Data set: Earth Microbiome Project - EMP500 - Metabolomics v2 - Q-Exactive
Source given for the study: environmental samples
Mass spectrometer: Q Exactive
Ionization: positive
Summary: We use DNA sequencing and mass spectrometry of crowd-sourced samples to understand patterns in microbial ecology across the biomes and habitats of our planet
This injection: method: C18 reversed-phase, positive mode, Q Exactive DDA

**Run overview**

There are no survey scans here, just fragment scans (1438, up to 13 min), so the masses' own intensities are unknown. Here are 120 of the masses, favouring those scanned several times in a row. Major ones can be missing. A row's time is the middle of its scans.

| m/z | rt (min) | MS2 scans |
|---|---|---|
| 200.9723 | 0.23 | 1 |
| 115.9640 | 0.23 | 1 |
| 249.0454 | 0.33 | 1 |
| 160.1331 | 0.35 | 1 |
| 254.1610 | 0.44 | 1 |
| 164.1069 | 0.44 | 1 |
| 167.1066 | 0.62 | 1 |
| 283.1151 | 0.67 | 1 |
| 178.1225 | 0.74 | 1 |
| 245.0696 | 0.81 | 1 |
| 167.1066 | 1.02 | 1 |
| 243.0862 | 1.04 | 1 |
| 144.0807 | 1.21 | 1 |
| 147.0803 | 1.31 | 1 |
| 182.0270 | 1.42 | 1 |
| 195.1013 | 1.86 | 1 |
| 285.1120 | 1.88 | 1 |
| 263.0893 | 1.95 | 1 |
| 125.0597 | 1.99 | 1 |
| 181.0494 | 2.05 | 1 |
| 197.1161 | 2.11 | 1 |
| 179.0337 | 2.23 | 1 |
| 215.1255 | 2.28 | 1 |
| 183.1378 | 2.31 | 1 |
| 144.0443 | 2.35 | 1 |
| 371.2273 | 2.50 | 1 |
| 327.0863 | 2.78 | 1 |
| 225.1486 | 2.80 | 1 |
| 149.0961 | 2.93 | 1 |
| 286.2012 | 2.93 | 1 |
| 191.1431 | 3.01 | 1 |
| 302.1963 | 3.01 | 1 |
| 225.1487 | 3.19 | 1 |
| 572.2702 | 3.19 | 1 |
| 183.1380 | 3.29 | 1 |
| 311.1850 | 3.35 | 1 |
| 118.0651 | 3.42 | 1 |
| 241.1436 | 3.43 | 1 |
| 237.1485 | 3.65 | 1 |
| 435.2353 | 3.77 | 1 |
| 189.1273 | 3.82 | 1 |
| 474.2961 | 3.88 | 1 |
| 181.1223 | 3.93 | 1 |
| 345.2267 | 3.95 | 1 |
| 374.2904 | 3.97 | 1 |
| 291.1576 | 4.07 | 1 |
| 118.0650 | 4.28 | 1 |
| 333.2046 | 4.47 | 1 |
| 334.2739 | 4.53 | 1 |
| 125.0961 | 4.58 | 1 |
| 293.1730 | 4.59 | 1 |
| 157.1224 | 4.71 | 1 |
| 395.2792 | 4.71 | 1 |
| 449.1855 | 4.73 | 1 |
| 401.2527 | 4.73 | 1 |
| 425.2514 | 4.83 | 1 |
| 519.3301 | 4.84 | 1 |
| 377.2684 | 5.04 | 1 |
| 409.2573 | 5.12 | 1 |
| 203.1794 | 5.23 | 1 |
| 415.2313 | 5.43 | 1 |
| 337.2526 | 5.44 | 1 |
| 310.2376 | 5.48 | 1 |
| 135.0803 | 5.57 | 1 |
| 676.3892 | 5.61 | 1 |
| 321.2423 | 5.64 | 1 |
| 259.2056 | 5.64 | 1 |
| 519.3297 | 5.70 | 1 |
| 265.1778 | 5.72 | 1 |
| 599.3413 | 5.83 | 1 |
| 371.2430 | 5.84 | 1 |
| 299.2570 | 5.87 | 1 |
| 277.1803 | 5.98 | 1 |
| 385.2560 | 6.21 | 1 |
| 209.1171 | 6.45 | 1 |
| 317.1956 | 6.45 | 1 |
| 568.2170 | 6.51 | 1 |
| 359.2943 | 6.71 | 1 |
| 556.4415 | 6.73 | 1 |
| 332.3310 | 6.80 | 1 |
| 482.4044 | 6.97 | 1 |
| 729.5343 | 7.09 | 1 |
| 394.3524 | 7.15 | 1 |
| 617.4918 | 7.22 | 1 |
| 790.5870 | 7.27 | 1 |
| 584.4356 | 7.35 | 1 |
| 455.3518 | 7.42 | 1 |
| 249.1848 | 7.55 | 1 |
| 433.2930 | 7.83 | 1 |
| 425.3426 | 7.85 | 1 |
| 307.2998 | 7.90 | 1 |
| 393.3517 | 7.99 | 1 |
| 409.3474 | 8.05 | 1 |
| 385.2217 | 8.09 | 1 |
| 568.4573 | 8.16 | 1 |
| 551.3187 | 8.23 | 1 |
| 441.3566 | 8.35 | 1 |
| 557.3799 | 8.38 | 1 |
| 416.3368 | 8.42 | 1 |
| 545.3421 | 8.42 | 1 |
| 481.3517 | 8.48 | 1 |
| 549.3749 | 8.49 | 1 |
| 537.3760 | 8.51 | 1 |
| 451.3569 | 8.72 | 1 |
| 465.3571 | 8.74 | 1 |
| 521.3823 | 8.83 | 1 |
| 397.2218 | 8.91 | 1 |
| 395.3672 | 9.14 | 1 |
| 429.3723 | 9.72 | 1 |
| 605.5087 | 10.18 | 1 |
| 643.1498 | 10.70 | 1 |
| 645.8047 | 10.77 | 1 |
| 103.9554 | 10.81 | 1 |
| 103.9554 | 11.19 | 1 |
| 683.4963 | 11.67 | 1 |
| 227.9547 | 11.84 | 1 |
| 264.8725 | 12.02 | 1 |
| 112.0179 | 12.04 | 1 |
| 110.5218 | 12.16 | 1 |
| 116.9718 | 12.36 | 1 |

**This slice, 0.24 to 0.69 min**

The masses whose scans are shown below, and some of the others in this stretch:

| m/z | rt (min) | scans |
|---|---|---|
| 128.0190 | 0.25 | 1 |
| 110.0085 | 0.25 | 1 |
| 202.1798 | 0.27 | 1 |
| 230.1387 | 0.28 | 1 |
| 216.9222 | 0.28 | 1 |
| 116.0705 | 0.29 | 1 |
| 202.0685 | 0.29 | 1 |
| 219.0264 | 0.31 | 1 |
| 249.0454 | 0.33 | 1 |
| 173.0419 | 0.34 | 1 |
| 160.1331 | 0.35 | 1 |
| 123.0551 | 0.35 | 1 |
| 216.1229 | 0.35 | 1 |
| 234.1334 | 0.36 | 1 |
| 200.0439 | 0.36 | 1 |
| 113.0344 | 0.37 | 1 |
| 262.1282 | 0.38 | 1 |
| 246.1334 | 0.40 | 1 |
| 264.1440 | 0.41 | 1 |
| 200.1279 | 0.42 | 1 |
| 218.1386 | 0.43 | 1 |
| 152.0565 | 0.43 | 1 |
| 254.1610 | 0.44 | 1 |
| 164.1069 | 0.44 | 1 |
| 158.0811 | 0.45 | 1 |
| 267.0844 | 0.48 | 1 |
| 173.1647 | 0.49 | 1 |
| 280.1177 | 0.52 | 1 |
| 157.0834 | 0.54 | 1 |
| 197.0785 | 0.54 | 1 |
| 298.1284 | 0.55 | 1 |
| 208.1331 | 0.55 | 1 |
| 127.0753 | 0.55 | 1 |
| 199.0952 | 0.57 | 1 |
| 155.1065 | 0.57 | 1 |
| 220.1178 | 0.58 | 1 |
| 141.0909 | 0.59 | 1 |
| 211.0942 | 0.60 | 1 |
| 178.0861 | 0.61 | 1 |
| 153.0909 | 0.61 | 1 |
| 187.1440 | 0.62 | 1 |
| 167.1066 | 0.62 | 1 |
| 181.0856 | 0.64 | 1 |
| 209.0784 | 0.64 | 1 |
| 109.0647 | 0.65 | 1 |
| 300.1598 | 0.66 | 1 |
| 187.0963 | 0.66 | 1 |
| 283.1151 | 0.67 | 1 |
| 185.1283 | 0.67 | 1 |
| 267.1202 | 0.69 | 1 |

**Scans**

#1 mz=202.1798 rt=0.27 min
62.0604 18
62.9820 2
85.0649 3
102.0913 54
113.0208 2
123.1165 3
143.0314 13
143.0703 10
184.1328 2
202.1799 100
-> Formula C11H23NO2, ion [M+H]+. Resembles 4-Hydroxy-1-(2-hydroxyethyl)-2,2,6,6-tetramethylpiperidine (CC1(C)CC(O)CC(C)(C)N1CCO) but not peak for peak; possibly an isomer.
Annotated peaks:
- m/z 202.1799 C11H24NO2+ (precursor)
- m/z 123.1165 C9H15+
- m/z 102.0913 C5H12NO+ (C6H12O lost)
- m/z 85.0649 C5H9O+ (C6H15NO lost)
- m/z 62.0604 C2H8NO+ (C9H16O lost)

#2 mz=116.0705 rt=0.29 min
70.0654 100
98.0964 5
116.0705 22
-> C5H10NO2+; most likely C5H9NO2 as [M+H]+. No structure assigned. Class: Carboxylic acids and derivatives.
Chance of each structure for C5H9NO2 [M+H]+:
- Proline, O=C(O)C1CCCN1: 0.34
- Allylglycine, C=CCC(N)C(=O)O: 0.04
- something else: 0.62
Annotated peaks:
- m/z 116.0705 C5H10NO2+ (precursor)
- m/z 70.0654 C4H8N+ (CH2O2 lost)

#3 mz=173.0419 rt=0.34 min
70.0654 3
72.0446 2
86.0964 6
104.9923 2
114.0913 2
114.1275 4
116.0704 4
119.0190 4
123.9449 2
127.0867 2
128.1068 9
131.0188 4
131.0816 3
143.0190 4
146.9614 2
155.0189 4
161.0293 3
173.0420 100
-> Unassigned.

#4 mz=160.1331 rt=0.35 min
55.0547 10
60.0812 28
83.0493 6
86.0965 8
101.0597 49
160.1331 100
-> Composition C8H18NO2+; not identified further.
Annotated peaks:
- m/z 160.1331 C8H18NO2+ (precursor)
- m/z 101.0597 C5H9O2+ (C3H9N lost)
- m/z 86.0965 C5H12N+ (C3H6O2 lost)
- m/z 83.0493 C5H7O+
- m/z 60.0812 C3H10N+ (C5H8O2 lost)
- m/z 55.0547 C4H7+ (C4H11NO2 lost)

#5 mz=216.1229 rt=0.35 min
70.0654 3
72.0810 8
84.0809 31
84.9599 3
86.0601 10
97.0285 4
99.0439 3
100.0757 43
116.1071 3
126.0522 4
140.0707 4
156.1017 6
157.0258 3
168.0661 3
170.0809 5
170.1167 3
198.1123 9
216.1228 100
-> Composition C10H18NO4+; not identified further.
Annotated peaks:
- m/z 216.1228 C10H18NO4+ (precursor)
- m/z 198.1123 C10H16NO3+ (H2O lost)
- m/z 170.1167 C9H16NO2+ (CH2O2 lost)
- m/z 170.0809 C8H12NO3+ (C2H6O lost)
- m/z 168.0661 C8H10NO3+
- m/z 156.1017 C8H14NO2+ (C2H4O2 lost)
- m/z 140.0707 C7H10NO2+ (C3H8O2 lost)
- m/z 116.1071 C6H14NO+ (C4H4O3 lost)
- m/z 100.0757 C5H10NO+ (C5H8O3 lost)
- m/z 99.0439 C5H7O2+ (C5H11NO2 lost)
- m/z 97.0285 C5H5O2+ (C5H13NO2 lost)
- m/z 86.0601 C4H8NO+ (C6H10O3 lost)
- m/z 84.0809 C5H10N+ (C5H8O4 lost)
- m/z 72.0810 C4H10N+ (C6H8O4 lost)
- m/z 70.0654 C4H8N+ (C6H10O4 lost)

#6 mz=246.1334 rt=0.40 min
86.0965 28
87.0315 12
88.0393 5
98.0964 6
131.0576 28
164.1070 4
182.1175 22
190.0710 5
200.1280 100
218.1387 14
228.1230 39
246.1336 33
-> Composition C11H20NO5+; not identified further. Class: Carboxylic acids and derivatives.
Annotated peaks:
- m/z 246.1336 C11H20NO5+ (precursor)
- m/z 228.1230 C11H18NO4+ (H2O lost)
- m/z 218.1387 C10H20NO4+ (CO lost)
- m/z 200.1280 C10H18NO3+ (CH2O2 lost)
- m/z 190.0710 C7H12NO5+ (C4H8 lost)
- m/z 182.1175 C10H16NO2+ (CH2O2 + H2O lost)
- m/z 164.1070 C10H14NO+
- m/z 98.0964 C6H12N+ (C5H8O5 lost)
- m/z 88.0393 C3H6NO2+ (C8H14O3 lost)
- m/z 86.0965 C5H12N+ (C6H8O5 lost)

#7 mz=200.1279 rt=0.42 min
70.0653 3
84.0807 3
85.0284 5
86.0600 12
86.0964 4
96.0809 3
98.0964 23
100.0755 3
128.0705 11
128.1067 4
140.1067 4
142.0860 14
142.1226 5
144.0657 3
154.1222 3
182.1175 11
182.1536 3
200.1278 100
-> Composition C10H18NO3+; not identified further.
Annotated peaks:
- m/z 200.1278 C10H18NO3+ (precursor)
- m/z 182.1175 C10H16NO2+ (H2O lost)
- m/z 154.1222 C9H16NO+ (CH2O2 lost)
- m/z 144.0657 C6H10NO3+ (C4H8 lost)
- m/z 142.1226 C8H16NO+ (C2H2O2 lost)
- m/z 142.0860 C7H12NO2+ (C3H6O lost)
- m/z 140.1067 C8H14NO+ (C2H4O2 lost)
- m/z 128.1067 C7H14NO+ (C3H4O2 lost)
- m/z 128.0705 C6H10NO2+ (C4H8O lost)
- m/z 100.0755 C5H10NO+ (C5H8O2 lost)
- m/z 98.0964 C6H12N+ (C4H6O3 lost)
- m/z 96.0809 C6H10N+ (C4H8O3 lost)
- m/z 86.0964 C5H12N+ (C5H6O3 lost)
- m/z 86.0600 C4H8NO+ (C6H10O2 lost)
- m/z 85.0284 C4H5O2+ (C6H13NO lost)
- m/z 84.0807 C5H10N+ (C5H8O3 lost)
- m/z 70.0653 C4H8N+ (C6H10O3 lost)

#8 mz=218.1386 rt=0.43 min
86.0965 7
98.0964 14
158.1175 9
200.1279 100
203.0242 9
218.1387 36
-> Level 3: related to the [M+H]+ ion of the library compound, CCCCNC(C=O)C(O)C(O)C(O)CO, with -H2O (-18.0106 Da). Ion formula C10H20NO4+. Treat the relationship as a lead only.
Annotated peaks:
- m/z 218.1387 C10H20NO4+ (precursor)
- m/z 200.1279 C10H18NO3+ (H2O lost)
- m/z 158.1175 C8H16NO2+ (C2H4O2 lost)
- m/z 98.0964 C6H12N+ (C4H8O4 lost)
- m/z 86.0965 C5H12N+ (C5H8O4 lost)

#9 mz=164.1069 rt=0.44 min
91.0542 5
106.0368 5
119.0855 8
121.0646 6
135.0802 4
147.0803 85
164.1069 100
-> Composition C10H14NO+; not identified further. Class: Tetrahydroisoquinolines.
Annotated peaks:
- m/z 164.1069 C10H14NO+ (precursor)
- m/z 147.0803 C10H11O+ (NH3 lost)
- m/z 135.0802 C9H11O+ (CH3N lost)
- m/z 121.0646 C8H9O+ (C2H5N lost)
- m/z 119.0855 C9H11+ (CH3NO lost)
- m/z 91.0542 C7H7+ (C3H7NO lost)

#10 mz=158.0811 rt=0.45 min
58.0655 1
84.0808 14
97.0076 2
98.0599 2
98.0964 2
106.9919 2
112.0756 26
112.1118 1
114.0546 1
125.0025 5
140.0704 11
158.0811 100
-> C7H12NO3+; most likely C7H11NO3 as [M+H]+. No structure assigned.
Annotated peaks:
- m/z 158.0811 C7H12NO3+ (precursor)
- m/z 140.0704 C7H10NO2+ (H2O lost)
- m/z 114.0546 C5H8NO2+ (C2H4O lost)
- m/z 112.0756 C6H10NO+ (CH2O2 lost)
- m/z 98.0599 C5H8NO+ (C2H4O2 lost)
- m/z 84.0808 C5H10N+ (C2H2O3 lost)
- m/z 58.0655 C3H8N+ (C4H4O3 lost)

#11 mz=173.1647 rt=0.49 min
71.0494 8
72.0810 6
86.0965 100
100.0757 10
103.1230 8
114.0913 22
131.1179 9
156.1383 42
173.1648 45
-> C9H21N2O+; most likely C9H20N2O as [M+H]+. No structure assigned. Class: Carboximidic acids and derivatives.
Chance of each structure for C9H20N2O [M+H]+:
- N-(5-aminopentyl)butanamide, CCCC(=O)NCCCCCN (in silico): 0.11
- N-(5-aminopentyl)-2-methylpropanamide, CC(C)C(=O)NCCCCCN: 0.05
- something else: 0.84
Annotated peaks:
- m/z 173.1648 C9H21N2O+ (precursor)
- m/z 156.1383 C9H18NO+ (NH3 lost)
- m/z 131.1179 C6H15N2O+ (C3H6 lost)
- m/z 114.0913 C6H12NO+ (C3H9N lost)
- m/z 103.1230 C5H15N2+ (C4H6O lost)
- m/z 100.0757 C5H10NO+ (C4H11N lost)
- m/z 86.0965 C5H12N+ (C4H9NO lost)
- m/z 72.0810 C4H10N+ (C5H11NO lost)
- m/z 71.0494 C4H7O+ (C5H14N2 lost)

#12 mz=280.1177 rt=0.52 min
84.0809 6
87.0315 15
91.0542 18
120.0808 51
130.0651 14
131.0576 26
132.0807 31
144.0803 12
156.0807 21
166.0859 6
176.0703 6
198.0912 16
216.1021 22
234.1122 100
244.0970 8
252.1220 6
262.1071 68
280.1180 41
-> Composition C14H18NO5+; not identified further. Class: Carboxylic acids and derivatives.
Annotated peaks:
- m/z 280.1180 C14H18NO5+ (precursor)
- m/z 262.1071 C14H16NO4+ (H2O lost)
- m/z 252.1220 C13H18NO4+ (CO lost)
- m/z 244.0970 C14H14NO3+ (2 H2O lost)
- m/z 234.1122 C13H16NO3+ (CH2O2 lost)
- m/z 216.1021 C13H14NO2+ (CH2O2 + H2O lost)
- m/z 198.0912 C13H12NO+
- m/z 176.0703 C10H10NO2+ (C4H8O3 lost)
- m/z 166.0859 C9H12NO2+ (C5H6O3 lost)
- m/z 156.0807 C11H10N+ (C3H8O5 lost)
- m/z 144.0803 C10H10N+ (C4H8O5 lost)
- m/z 132.0807 C9H10N+ (C5H8O5 lost)
- m/z 130.0651 C9H8N+ (C5H10O5 lost)
- m/z 120.0808 C8H10N+ (C6H8O5 lost)
- m/z 91.0542 C7H7+ (C7H11NO5 lost)
- m/z 84.0809 C5H10N+ (C9H8O5 lost)

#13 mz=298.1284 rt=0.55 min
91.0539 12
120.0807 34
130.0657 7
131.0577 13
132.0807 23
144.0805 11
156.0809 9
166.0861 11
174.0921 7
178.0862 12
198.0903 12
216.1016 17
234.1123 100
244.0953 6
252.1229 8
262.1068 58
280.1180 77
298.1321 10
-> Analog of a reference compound (O=CC(NC(Cc1ccccc1)C(=O)O)C(O)C(O)C(O)CO); mass difference -30.0106, -CH2O. That gives C14H19NO6 ([M+H]+). The formula is firmer than the structure.
Annotated peaks:
- m/z 280.1180 C14H18NO5+ (H2O lost)
- m/z 262.1068 C14H16NO4+ (2 H2O lost)
- m/z 252.1229 C13H18NO4+ (CH2O2 lost)
- m/z 234.1123 C13H16NO3+ (CH2O2 + H2O lost)
- m/z 216.1016 C13H14NO2+
- m/z 198.0903 C13H12NO+
- m/z 178.0862 C10H12NO2+ (C4H8O4 lost)
- m/z 174.0921 C11H12NO+ (C3H8O5 lost)
- m/z 166.0861 C9H12NO2+ (C5H8O4 lost)
- m/z 156.0809 C11H10N+
- m/z 144.0805 C10H10N+ (C4H10O6 lost)
- m/z 132.0807 C9H10N+ (C5H10O6 lost)
- m/z 130.0657 C9H8N+ (C5H12O6 lost)
- m/z 120.0807 C8H10N+ (C6H10O6 lost)
- m/z 91.0539 C7H7+

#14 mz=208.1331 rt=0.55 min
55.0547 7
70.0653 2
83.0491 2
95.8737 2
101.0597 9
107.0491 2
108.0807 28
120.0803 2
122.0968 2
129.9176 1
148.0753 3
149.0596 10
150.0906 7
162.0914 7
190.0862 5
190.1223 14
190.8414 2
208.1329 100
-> Composition C12H18NO2+; not identified further.
Annotated peaks:
- m/z 208.1329 C12H18NO2+ (precursor)
- m/z 190.1223 C12H16NO+ (H2O lost)
- m/z 162.0914 C10H12NO+ (C2H6O lost)
- m/z 150.0906 C9H12NO+ (C3H6O lost)
- m/z 149.0596 C9H9O2+ (C3H9N lost)
- m/z 148.0753 C9H10NO+ (C3H8O lost)
- m/z 122.0968 C8H12N+ (C4H6O2 lost)
- m/z 120.0803 C8H10N+ (C4H8O2 lost)
- m/z 108.0807 C7H10N+ (C5H8O2 lost)
- m/z 107.0491 C7H7O+ (C5H11NO lost)
- m/z 101.0597 C5H9O2+ (C7H9N lost)
- m/z 83.0491 C5H7O+ (C7H11NO lost)
- m/z 70.0653 C4H8N+ (C8H10O2 lost)
- m/z 55.0547 C4H7+ (C8H11NO2 lost)

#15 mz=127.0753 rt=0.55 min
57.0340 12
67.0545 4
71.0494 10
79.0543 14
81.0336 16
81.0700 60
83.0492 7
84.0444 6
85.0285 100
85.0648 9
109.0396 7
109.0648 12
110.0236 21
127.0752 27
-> Composition C7H11O2+; not identified further.
Annotated peaks:
- m/z 127.0752 C7H11O2+ (precursor)
- m/z 109.0648 C7H9O+ (H2O lost)
- m/z 85.0648 C5H9O+ (C2H2O lost)
- m/z 85.0285 C4H5O2+ (C3H6 lost)
- m/z 83.0492 C5H7O+ (C2H4O lost)
- m/z 81.0700 C6H9+ (CH2O2 lost)
- m/z 81.0336 C5H5O+ (C2H6O lost)
- m/z 79.0543 C6H7+ (CH4O2 lost)
- m/z 71.0494 C4H7O+ (C3H4O lost)
- m/z 67.0545 C5H7+ (C2H4O2 lost)
- m/z 57.0340 C3H5O+ (C4H6O lost)

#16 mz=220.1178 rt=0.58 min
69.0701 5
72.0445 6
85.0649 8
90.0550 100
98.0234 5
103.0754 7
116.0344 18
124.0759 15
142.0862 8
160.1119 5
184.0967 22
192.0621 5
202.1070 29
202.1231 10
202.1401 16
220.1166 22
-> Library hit: pantothenic acid; C9H17NO5; [M+H]+; CC(C)(CO)C(O)C(=O)NCCC(=O)O.
Annotated peaks:
- m/z 220.1166 C9H18NO5+ (precursor)
- m/z 202.1070 C9H16NO4+ (H2O lost)
- m/z 184.0967 C9H14NO3+ (2 H2O lost)
- m/z 142.0862 C7H12NO2+ (C2H6O3 lost)
- m/z 124.0759 C7H10NO+
- m/z 116.0344 C4H6NO3+ (piece *C(=O)NCCC(=O)O)
- m/z 103.0754 C5H11O2+ (piece *C(O)C(C)(C)CO)
- m/z 98.0234 C4H4NO2+
- m/z 90.0550 C3H8NO2+ (C6H10O3 lost)
- m/z 85.0649 C5H9O+ (C4H9NO4 lost)
- m/z 72.0445 C3H6NO+ (C6H12O4 lost)
- m/z 69.0701 C5H9+ (C4H9NO5 lost)

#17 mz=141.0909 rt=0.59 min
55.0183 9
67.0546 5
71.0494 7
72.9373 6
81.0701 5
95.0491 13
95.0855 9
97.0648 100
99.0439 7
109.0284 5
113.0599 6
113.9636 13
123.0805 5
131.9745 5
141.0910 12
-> Composition C8H13O2+; not identified further.
Annotated peaks:
- m/z 141.0910 C8H13O2+ (precursor)
- m/z 123.0805 C8H11O+ (H2O lost)
- m/z 113.0599 C6H9O2+ (C2H4 lost)
- m/z 99.0439 C5H7O2+ (C3H6 lost)
- m/z 97.0648 C6H9O+ (C2H4O lost)
- m/z 95.0855 C7H11+ (CH2O2 lost)
- m/z 95.0491 C6H7O+ (C2H6O lost)
- m/z 81.0701 C6H9+ (C2H4O2 lost)
- m/z 71.0494 C4H7O+ (C4H6O lost)
- m/z 67.0546 C5H7+ (C3H6O2 lost)
- m/z 55.0183 C3H3O+ (C5H10O lost)

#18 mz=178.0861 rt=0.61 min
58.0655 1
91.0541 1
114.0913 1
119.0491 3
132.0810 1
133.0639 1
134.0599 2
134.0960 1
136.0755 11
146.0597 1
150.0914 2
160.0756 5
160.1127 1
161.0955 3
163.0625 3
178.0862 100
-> C10H12NO2+; most likely C10H11NO2 as [M+H]+. No structure assigned.
Chance of each structure for C10H11NO2 [M+H]+:
- 5-Hydroxytryptophol, OCCc1c[nH]c2ccc(O)cc12: 0.14
- something else: 0.86
Annotated peaks:
- m/z 178.0862 C10H12NO2+ (precursor)
- m/z 163.0625 C9H9NO2+•
- m/z 160.0756 C10H10NO+ (H2O lost)
- m/z 150.0914 C9H12NO+ (CO lost)
- m/z 146.0597 C9H8NO+ (CH4O lost)
- m/z 136.0755 C8H10NO+ (C2H2O lost)
- m/z 134.0960 C9H12N+ (CO2 lost)
- m/z 134.0599 C8H8NO+ (C2H4O lost)
- m/z 133.0639 C9H9O+ (CH3NO lost)
- m/z 132.0810 C9H10N+ (CH2O2 lost)
- m/z 119.0491 C8H7O+ (C2H5NO lost)
- m/z 91.0541 C7H7+ (C3H5NO2 lost)
- m/z 58.0655 C3H8N+ (C7H4O2 lost)

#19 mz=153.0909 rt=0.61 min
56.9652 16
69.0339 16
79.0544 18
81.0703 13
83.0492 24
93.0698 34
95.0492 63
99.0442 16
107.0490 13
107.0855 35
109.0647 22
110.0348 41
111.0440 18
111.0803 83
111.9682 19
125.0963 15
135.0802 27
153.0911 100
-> Composition C9H13O2+; not identified further.
Annotated peaks:
- m/z 153.0911 C9H13O2+ (precursor)
- m/z 135.0802 C9H11O+ (H2O lost)
- m/z 125.0963 C8H13O+ (CO lost)
- m/z 111.0803 C7H11O+ (C2H2O lost)
- m/z 111.0440 C6H7O2+ (C3H6 lost)
- m/z 109.0647 C7H9O+ (C2H4O lost)
- m/z 107.0855 C8H11+ (CH2O2 lost)
- m/z 107.0490 C7H7O+ (C2H6O lost)
- m/z 99.0442 C5H7O2+ (C4H6 lost)
- m/z 95.0492 C6H7O+ (C3H6O lost)
- m/z 93.0698 C7H9+ (C2H4O2 lost)
- m/z 83.0492 C5H7O+ (C4H6O lost)
- m/z 81.0703 C6H9+ (C3H4O2 lost)
- m/z 79.0544 C6H7+ (C3H6O2 lost)
- m/z 69.0339 C4H5O+ (C5H8O lost)

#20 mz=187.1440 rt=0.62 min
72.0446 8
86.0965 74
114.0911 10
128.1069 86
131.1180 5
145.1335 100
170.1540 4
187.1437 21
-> C9H18N2O2, seen as [M+H]+. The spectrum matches N-(5-acetamidopentyl)acetamide, N(CCCCCNC(C)=O)C(C)=O (MSI level 2). Stereochemistry is not determined.
Annotated peaks:
- m/z 187.1437 C9H19N2O2+ (precursor)
- m/z 145.1335 C7H17N2O+ (C2H2O lost)
- m/z 131.1180 C6H15N2O+ (C3H4O lost)
- m/z 128.1069 C7H14NO+ (piece *CCCCCNC(C)=O)
- m/z 114.0911 C6H12NO+ (piece *CCCCNC(C)=O)
- m/z 86.0965 C5H12N+ (C4H7NO2 lost)
- m/z 72.0446 C3H6NO+ (C6H13NO lost)

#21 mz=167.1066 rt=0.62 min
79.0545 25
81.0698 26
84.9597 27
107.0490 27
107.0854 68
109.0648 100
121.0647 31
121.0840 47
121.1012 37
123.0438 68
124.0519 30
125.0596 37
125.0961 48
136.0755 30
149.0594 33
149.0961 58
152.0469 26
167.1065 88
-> Composition C10H15O2+; not identified further. Possibly formed in the source.
Annotated peaks:
- m/z 167.1065 C10H15O2+ (precursor)
- m/z 149.0961 C10H13O+ (H2O lost)
- m/z 125.0961 C8H13O+ (C2H2O lost)
- m/z 125.0596 C7H9O2+ (C3H6 lost)
- m/z 124.0519 C7H8O2+•
- m/z 123.0438 C7H7O2+ (C3H8 lost)
- m/z 121.0647 C8H9O+ (C2H6O lost)
- m/z 109.0648 C7H9O+ (C3H6O lost)
- m/z 107.0854 C8H11+ (C2H4O2 lost)
- m/z 107.0490 C7H7O+ (C3H8O lost)
- m/z 81.0698 C6H9+ (C4H6O2 lost)
- m/z 79.0545 C6H7+ (C4H8O2 lost)

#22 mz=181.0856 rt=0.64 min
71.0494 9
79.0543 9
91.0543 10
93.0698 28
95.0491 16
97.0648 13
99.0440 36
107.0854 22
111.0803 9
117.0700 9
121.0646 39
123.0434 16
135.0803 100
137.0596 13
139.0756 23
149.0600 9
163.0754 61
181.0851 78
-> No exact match. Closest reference: 3,4-dihydroxyphenylglycol, OCC(O)c1ccc(O)c(O)c1 ([M+H-H2O]+ 153.0546), shifted by +28.0313 (+C2H4). Ion formula C10H13O3+. The formula is firmer than the structure.
Annotated peaks:
- m/z 181.0851 C10H13O3+ (precursor)
- m/z 163.0754 C10H11O2+ (H2O lost)
- m/z 139.0756 C8H11O2+ (C2H2O lost)
- m/z 137.0596 C8H9O2+ (C2H4O lost)
- m/z 135.0803 C9H11O+ (CH2O2 lost)
- m/z 123.0434 C7H7O2+ (C3H6O lost)
- m/z 121.0646 C8H9O+ (C2H4O2 lost)
- m/z 111.0803 C7H11O+ (C3H2O2 lost)
- m/z 107.0854 C8H11+ (C2H2O3 lost)
- m/z 97.0648 C6H9O+ (C4H4O2 lost)
- m/z 95.0491 C6H7O+ (C4H6O2 lost)
- m/z 93.0698 C7H9+ (C3H4O3 lost)
- m/z 79.0543 C6H7+ (C4H6O3 lost)

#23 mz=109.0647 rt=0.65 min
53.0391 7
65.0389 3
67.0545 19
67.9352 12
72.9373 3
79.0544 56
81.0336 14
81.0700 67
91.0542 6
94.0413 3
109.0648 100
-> Composition C7H9O+; not identified further.
Annotated peaks:
- m/z 109.0648 C7H9O+ (precursor)
- m/z 91.0542 C7H7+ (H2O lost)
- m/z 81.0700 C6H9+ (CO lost)
- m/z 81.0336 C5H5O+ (C2H4 lost)
- m/z 79.0544 C6H7+ (CH2O lost)
- m/z 67.0545 C5H7+ (C2H2O lost)
- m/z 65.0389 C5H5+ (C2H4O lost)
- m/z 53.0391 C4H5+ (C3H4O lost)

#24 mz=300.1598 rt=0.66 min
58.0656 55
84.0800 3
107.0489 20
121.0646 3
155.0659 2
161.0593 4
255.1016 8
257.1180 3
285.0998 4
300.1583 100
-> Likely C[N+]1(C)CCc2cc(O)c(O)cc2C1Cc1ccc(O)cc1 (C18H22NO3, [M]+). Class: Isoquinolines and derivatives.
Chance of each structure for C18H22NO3 [M]+:
- C[N+]1(C)CCc2cc(O)c(O)cc2C1Cc1ccc(O)cc1: 0.73
- something else: 0.27
Annotated peaks:
- m/z 300.1583 C18H22NO3+ (precursor)
- m/z 257.1180 C16H17O3+ (C2H5N lost)
- m/z 255.1016 C16H15O3+ (C2H7N lost)
- m/z 161.0593 C10H9O2+ (C8H13NO lost)
- m/z 121.0646 C8H9O+ (C10H13NO2 lost)
- m/z 107.0489 C7H7O+ hydroxybenzyl
- m/z 84.0800 C5H10N+
- m/z 58.0656 C3H8N+ dimethyliminium

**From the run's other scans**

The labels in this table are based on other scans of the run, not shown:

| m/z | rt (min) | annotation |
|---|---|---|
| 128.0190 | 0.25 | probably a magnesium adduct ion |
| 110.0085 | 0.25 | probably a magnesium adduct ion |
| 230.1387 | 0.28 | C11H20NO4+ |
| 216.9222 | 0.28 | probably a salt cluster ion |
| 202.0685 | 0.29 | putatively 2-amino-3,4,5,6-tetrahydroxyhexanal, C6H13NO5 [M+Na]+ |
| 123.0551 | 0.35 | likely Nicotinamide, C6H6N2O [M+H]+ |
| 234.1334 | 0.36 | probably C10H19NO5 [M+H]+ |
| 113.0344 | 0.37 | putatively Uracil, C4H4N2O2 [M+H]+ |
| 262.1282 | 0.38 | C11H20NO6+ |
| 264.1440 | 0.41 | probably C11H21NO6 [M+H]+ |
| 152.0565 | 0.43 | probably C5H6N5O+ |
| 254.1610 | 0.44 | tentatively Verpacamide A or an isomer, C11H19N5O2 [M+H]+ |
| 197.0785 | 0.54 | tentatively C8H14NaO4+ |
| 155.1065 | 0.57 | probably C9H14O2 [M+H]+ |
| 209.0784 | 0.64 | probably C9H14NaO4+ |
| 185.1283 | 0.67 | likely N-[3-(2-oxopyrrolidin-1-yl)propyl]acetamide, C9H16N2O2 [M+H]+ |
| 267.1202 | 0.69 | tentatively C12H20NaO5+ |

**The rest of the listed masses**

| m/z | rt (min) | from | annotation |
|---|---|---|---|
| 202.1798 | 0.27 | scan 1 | tentatively 4-Hydroxy-1-(2-hydroxyethyl)-2,2,6,6-tetramethylpiperidine or an isomer, C11H23NO2 [M+H]+, usually a lab contaminant |
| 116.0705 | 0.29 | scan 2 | probably C5H9NO2 [M+H]+ |
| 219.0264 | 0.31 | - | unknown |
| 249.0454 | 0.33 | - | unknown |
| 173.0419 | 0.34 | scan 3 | unknown |
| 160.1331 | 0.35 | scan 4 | C8H18NO2+ |
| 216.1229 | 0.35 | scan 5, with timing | probably [M+H-H2O]+ of the molecule that gives 234.1334 (C10H19NO5) |
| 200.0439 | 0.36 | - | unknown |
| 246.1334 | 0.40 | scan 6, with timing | probably [M+H-H2O]+ of the molecule that gives 264.1440 (C11H21NO6) |
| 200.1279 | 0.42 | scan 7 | C10H18NO3+ |
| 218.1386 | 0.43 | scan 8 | C10H20NO4+ |
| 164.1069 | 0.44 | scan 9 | C10H14NO+ |
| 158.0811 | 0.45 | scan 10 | probably C7H11NO3 [M+H]+ |
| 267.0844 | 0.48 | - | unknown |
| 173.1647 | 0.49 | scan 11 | probably C9H20N2O [M+H]+ |
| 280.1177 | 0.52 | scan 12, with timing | probably [M+H-H2O]+ of the molecule that gives 298.1284 (C14H19NO6) |
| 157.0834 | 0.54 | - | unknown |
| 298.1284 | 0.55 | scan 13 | probably C14H19NO6 [M+H]+ |
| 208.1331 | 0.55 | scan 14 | C12H18NO2+ |
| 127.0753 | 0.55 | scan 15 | C7H11O2+ |
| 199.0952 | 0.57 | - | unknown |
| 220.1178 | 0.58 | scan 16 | putatively pantothenic acid, C9H17NO5 [M+H]+ |
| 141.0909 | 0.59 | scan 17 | C8H13O2+ |
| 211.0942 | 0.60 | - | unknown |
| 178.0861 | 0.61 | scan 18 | probably C10H11NO2 [M+H]+ |
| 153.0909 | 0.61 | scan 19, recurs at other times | C9H13O2+ (perhaps background, or a peak's tail) |
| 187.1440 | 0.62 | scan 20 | putatively N-(5-acetamidopentyl)acetamide, C9H18N2O2 [M+H]+ |
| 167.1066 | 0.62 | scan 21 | C10H15O2+ |
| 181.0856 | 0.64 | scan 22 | C10H13O3+ |
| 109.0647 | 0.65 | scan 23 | C7H9O+ |
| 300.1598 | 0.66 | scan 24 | likely C[N+]1(C)CCc2cc(O)c(O)cc2C1Cc1ccc(O)cc1, C18H22NO3 [M]+ |
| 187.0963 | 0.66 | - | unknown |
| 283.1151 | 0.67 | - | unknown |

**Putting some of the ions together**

- At 0.36 min, 2 masses probably come from one molecule, C10H19NO5: 234.1334 [M+H]+ and 216.1229 [M+H-H2O]+.
- At 0.41 min, 2 masses probably come from one molecule, C11H21NO6: 264.1440 [M+H]+ and 246.1334 [M+H-H2O]+.
- At 0.55 min, 2 masses probably come from one molecule, C14H19NO6: 298.1284 [M+H]+ and 280.1177 [M+H-H2O]+.